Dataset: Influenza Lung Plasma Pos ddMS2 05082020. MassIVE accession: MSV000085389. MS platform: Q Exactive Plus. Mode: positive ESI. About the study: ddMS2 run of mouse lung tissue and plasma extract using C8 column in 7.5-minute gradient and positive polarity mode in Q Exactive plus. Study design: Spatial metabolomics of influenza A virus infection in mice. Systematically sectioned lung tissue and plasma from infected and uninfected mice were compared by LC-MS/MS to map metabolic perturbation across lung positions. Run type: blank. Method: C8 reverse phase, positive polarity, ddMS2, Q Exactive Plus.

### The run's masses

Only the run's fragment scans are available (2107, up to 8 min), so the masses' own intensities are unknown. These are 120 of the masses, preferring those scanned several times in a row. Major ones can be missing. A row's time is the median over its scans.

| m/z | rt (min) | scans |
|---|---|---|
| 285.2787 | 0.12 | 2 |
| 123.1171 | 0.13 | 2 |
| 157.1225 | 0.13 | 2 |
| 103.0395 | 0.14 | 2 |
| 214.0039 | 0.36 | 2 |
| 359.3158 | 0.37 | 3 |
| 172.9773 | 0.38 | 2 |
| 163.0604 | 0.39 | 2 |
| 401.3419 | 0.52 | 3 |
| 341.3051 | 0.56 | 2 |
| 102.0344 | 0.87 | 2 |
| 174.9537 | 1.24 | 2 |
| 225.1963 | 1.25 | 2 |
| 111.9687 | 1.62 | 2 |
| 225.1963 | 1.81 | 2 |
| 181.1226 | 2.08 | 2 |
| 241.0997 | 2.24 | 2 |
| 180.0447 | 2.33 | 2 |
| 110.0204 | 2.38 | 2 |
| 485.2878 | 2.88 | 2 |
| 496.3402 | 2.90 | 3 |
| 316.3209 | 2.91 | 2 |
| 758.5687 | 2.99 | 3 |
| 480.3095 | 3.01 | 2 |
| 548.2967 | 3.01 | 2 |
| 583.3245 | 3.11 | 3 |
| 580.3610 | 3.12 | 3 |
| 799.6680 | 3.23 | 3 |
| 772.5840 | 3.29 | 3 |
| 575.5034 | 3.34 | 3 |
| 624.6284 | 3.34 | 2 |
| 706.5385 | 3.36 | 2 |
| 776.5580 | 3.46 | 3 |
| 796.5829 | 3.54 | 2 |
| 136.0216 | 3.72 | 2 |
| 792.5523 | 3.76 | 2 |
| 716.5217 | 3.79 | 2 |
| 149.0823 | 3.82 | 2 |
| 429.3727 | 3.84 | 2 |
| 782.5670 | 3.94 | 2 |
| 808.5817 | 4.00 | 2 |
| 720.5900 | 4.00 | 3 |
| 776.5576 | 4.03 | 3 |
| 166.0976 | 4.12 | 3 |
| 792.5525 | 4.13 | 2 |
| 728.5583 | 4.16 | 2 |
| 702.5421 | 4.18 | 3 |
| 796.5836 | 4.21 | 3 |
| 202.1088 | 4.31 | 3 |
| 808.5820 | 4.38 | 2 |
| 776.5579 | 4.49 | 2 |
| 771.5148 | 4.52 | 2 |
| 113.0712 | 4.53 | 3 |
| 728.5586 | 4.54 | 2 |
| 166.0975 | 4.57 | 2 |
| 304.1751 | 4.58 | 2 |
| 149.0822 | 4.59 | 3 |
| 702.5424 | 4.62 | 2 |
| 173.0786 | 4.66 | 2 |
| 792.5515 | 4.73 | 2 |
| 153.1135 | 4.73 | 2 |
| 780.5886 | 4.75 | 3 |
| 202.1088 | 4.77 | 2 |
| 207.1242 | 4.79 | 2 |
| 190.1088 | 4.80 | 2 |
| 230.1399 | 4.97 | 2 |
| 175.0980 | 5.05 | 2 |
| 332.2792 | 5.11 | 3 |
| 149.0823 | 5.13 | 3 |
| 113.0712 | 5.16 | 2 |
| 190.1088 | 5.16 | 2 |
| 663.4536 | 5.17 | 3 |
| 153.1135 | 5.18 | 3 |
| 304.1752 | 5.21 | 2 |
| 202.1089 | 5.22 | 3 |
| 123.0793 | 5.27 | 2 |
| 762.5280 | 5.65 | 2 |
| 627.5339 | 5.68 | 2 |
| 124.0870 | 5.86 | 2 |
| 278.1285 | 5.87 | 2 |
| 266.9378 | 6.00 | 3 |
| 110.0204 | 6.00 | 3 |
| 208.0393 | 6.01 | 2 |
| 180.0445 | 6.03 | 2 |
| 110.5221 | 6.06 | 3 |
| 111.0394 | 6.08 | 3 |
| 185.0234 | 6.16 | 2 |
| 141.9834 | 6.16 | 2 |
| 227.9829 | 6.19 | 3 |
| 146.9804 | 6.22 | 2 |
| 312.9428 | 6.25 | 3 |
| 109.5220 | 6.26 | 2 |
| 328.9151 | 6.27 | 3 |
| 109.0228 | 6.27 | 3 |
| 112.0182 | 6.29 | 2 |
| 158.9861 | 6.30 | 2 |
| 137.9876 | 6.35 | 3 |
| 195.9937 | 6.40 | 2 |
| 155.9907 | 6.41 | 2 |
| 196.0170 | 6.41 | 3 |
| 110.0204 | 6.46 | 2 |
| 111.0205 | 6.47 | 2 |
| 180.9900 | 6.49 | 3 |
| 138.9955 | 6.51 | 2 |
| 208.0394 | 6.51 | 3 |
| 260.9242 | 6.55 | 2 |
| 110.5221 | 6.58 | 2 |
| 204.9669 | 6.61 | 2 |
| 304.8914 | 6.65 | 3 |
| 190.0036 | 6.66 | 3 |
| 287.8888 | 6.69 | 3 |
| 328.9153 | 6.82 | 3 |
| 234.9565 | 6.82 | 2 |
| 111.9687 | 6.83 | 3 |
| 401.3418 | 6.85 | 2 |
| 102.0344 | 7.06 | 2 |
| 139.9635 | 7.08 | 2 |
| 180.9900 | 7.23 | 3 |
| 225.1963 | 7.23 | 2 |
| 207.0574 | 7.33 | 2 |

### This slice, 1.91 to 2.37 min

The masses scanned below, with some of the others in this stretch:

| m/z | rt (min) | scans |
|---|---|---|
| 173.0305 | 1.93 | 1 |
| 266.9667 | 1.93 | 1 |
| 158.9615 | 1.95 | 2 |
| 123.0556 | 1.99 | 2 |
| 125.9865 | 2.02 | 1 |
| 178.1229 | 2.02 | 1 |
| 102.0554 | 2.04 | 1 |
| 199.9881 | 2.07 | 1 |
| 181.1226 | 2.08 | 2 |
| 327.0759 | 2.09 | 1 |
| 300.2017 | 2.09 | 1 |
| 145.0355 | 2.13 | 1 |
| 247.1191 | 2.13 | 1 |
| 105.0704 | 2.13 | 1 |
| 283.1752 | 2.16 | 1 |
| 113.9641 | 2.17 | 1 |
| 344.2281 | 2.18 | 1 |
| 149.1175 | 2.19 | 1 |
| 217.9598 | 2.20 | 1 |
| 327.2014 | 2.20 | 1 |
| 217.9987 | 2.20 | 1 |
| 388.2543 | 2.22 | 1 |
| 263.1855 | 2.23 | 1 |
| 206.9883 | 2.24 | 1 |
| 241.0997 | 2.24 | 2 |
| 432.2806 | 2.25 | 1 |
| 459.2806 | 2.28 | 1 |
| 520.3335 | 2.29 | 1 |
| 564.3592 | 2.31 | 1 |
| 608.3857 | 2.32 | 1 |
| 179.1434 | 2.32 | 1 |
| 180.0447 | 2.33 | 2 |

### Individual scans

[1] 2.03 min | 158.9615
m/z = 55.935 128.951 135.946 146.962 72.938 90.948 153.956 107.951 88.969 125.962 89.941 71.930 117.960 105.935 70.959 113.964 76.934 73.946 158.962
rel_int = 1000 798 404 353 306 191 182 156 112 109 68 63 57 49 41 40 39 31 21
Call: Reads as salt cluster ion. (p = 0.80)

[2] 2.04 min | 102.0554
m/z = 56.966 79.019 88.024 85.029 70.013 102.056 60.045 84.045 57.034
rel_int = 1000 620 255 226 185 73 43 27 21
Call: Best ion formula, uncertain: C4H8NO2+. Much of the strong signal is not assigned to this ion.

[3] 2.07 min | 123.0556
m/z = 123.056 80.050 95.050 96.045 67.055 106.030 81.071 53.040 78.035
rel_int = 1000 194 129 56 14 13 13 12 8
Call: Tentatively Nicotinamide, NC(=O)c1cccnc1 or a related isomer (C6H6N2O, [M+H]+). (p = 0.67). Likely class: Pyridines and derivatives.
Structure candidates for C6H6N2O [M+H]+, most likely first:
  0.48 Nicotinamide, NC(=O)c1cccnc1
  0.52 none of these
Fragment ions:
  m/z 53.040 C4H5+ (loss of C2H2N2O)
  m/z 67.055 C5H7+ (loss of CN2O)
  m/z 78.035 C5H4N+ (loss of CH3NO)
  m/z 80.050 C5H6N+ (loss of HNCO)
  m/z 96.045 C5H6NO+ (loss of HCN)
  m/z 106.030 C6H4NO+ (loss of NH3)
  m/z 123.056 precursor

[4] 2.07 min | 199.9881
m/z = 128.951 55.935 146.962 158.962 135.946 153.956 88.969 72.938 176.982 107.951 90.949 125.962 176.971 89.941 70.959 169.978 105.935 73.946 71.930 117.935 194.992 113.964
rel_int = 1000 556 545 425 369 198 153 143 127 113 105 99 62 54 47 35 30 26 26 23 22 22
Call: Reads as inorganic or metal-containing ion. (p = 0.80)

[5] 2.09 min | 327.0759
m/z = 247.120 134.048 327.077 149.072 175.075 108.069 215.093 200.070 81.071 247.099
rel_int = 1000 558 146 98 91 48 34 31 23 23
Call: Precursor loses SO3 to 247.120. Tentative formulas, best first: C12H15N4O5S+, score 0.72. The first would be C12H14N4O5S as [M+H]+. Assuming C12H15N4O5S+: fragments: 247.120 C12H15N4O2+, 149.072 C8H9N2O+.

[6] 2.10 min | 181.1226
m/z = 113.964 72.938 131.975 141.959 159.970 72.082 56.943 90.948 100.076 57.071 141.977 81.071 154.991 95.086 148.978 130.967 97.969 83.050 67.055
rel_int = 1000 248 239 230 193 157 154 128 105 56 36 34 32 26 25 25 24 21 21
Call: Small ions: 72.082 C4H10N+, 57.071 C4H9+.

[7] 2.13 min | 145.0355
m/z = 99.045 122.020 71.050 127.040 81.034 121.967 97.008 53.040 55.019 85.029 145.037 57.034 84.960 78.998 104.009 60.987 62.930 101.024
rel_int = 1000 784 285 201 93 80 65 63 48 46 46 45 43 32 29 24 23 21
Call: No confident match or formula.

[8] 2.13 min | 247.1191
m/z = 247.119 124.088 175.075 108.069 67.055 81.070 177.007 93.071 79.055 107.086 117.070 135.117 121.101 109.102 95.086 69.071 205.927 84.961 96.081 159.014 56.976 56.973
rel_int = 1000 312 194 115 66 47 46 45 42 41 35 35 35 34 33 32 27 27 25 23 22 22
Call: Tentatively 4-N-(2,6-dimethoxypyrimidin-4-yl)benzene-1,4-diamine, COc1cc(Nc2ccc(N)cc2)nc(OC)n1 (C12H14N4O2, [M+H]+). This scan alone may not settle the call. (p = 0.51).
Structure candidates for C12H14N4O2 [M+H]+, most likely first:
  0.51 4-N-(2,6-dimethoxypyrimidin-4-yl)benzene-1,4-diamine, COc1cc(Nc2ccc(N)cc2)nc(OC)n1
  0.49 none of these
Fragment ions:
  m/z 67.055 C5H7+
  m/z 69.071 C5H9+
  m/z 79.055 C6H7+
  m/z 81.070 C6H9+
  m/z 93.071 C7H9+
  m/z 95.086 C7H11+
  m/z 96.081 C6H10N+
  m/z 107.086 C8H11+
  m/z 108.069 C6H8N2+•
  m/z 109.102 C8H13+
  m/z 117.070 C9H9+
  m/z 121.101 C9H13+
  m/z 124.088 C6H10N3+
  m/z 135.117 C10H15+
  m/z 175.075 C9H9N3O+•
  m/z 247.119 precursor

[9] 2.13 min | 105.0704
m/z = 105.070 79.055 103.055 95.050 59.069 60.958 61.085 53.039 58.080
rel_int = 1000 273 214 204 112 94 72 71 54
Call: Ion formula C8H9+; adduct and structure open.

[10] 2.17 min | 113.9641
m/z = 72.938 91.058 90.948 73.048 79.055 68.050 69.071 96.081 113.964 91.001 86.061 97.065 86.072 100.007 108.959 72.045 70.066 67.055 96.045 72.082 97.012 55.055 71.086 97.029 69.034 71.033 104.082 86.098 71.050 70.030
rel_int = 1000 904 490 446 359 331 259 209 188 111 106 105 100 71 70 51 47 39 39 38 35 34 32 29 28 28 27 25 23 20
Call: Not annotated.

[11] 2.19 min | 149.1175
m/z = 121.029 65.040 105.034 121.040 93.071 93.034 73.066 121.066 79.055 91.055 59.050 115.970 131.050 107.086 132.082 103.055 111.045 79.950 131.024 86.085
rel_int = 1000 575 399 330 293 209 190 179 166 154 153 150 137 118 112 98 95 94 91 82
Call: Ion formula C7H17O3+; adduct and structure open. This scan alone may not settle the call.

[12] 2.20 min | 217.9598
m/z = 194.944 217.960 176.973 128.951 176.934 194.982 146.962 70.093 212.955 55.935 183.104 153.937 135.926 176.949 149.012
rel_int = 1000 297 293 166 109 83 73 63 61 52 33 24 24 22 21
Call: Reads as inorganic or metal-containing ion. (p = 0.80)

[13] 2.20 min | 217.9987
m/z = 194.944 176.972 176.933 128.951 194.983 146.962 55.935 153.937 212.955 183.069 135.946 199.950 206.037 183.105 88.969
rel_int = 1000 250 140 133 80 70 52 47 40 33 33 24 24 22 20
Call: Reads as inorganic or metal-containing ion. (p = 0.80)

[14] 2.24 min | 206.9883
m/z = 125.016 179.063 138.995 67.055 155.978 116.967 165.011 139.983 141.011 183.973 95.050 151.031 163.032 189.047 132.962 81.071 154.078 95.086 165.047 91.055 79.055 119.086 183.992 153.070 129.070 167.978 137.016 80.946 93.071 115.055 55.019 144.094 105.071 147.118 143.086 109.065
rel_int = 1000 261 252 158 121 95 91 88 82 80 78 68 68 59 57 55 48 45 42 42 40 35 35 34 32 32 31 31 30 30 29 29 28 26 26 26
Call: Reads as calcium adduct ion (CaC9H8OCl+). (p = 0.63)

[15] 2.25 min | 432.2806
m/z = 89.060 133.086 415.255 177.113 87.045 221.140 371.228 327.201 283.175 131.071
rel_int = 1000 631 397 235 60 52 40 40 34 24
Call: Likely Nonaethylene glycol, OCCOCCOCCOCCOCCOCCOCCOCCOCCO (C18H38O10, [M+NH4]+). (p = 0.88). Likely class: Organooxygen compounds.
Structure candidates for C18H38O10 [M+NH4]+, most likely first:
  0.88 Nonaethylene glycol, OCCOCCOCCOCCOCCOCCOCCOCCOCCO
  0.12 none of these
Fragment ions:
  m/z 87.045 C4H7O2+
  m/z 89.060 C4H9O2+
  m/z 133.086 C6H13O3+
  m/z 177.113 C8H17O4+
  m/z 221.140 C10H21O5+
  m/z 415.255 C18H39O10+ (loss of NH3)

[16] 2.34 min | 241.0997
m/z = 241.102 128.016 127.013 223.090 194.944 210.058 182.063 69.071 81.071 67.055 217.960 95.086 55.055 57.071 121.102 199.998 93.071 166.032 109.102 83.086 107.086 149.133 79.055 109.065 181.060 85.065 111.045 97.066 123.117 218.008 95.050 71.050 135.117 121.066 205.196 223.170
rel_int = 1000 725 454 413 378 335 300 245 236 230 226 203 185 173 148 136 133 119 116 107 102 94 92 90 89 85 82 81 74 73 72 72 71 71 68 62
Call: Reads as iron adduct ion (FeC10H21N2O+). This scan alone may not settle the call. (p = 0.88)

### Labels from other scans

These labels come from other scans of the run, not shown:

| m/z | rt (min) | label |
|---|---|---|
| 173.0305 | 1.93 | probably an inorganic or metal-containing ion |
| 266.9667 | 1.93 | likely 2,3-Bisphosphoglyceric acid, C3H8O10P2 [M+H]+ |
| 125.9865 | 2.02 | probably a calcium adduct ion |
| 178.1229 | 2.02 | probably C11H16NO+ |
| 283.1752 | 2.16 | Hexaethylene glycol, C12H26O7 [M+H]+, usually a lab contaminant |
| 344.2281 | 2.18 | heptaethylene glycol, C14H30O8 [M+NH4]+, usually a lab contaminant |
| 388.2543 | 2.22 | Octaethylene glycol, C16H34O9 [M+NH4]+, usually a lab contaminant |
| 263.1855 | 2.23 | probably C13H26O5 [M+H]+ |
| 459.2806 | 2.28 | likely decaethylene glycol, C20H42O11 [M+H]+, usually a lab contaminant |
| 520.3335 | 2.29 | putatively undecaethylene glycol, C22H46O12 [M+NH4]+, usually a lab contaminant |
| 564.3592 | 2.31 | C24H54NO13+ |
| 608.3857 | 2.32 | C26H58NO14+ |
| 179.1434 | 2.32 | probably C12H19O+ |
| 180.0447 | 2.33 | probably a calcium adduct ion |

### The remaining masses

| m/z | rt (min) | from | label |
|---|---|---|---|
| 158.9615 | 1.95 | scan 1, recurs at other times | probably a salt cluster ion (perhaps background, or a peak's tail) |
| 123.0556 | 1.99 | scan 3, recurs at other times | tentatively Nicotinamide or an isomer, C6H6N2O [M+H]+ (perhaps background, or a peak's tail) |
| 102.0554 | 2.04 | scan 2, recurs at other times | tentatively C4H8NO2+ (the spectrum may be mixed) (perhaps background, or a peak's tail) |
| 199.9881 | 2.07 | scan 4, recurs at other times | probably an inorganic or metal-containing ion (perhaps background, or a peak's tail) |
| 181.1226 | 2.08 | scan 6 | unknown |
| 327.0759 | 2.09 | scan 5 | unknown |
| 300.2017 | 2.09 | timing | probably [M+NH4]+ of the molecule that gives 283.1752 (Hexaethylene glycol), usually a lab contaminant |
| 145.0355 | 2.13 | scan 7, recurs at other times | unknown (perhaps background, or a peak's tail) |
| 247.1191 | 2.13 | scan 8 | tentatively 4-N-(2,6-dimethoxypyrimidin-4-yl)benzene-1,4-diamine, C12H14N4O2 [M+H]+ |
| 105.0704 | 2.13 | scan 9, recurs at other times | probably C8H9+ (perhaps background, or a peak's tail) |
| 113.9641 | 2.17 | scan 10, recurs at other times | unknown (perhaps background, or a peak's tail) |
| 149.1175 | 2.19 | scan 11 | probably C7H17O3+ |
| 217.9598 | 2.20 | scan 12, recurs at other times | probably an inorganic or metal-containing ion (perhaps background, or a peak's tail) |
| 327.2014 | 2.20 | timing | probably [M+H]+ of the molecule that gives 344.2281 (heptaethylene glycol), usually a lab contaminant |
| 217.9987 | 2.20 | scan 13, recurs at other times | probably an inorganic or metal-containing ion (perhaps background, or a peak's tail) |
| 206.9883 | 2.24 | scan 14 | probably a calcium adduct ion |
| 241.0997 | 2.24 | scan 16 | probably an iron adduct ion |
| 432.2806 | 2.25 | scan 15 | likely Nonaethylene glycol, C18H38O10 [M+NH4]+, usually a lab contaminant |

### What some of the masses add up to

- At 2.16 min, 2 masses probably come from one molecule, Hexaethylene glycol (C12H26O7), usually a lab contaminant: 283.1752 [M+H]+ and 300.2017 [M+NH4]+.
- At 2.18 min, 2 masses probably come from one molecule, heptaethylene glycol (C14H30O8), usually a lab contaminant: 344.2281 [M+NH4]+ and 327.2014 [M+H]+.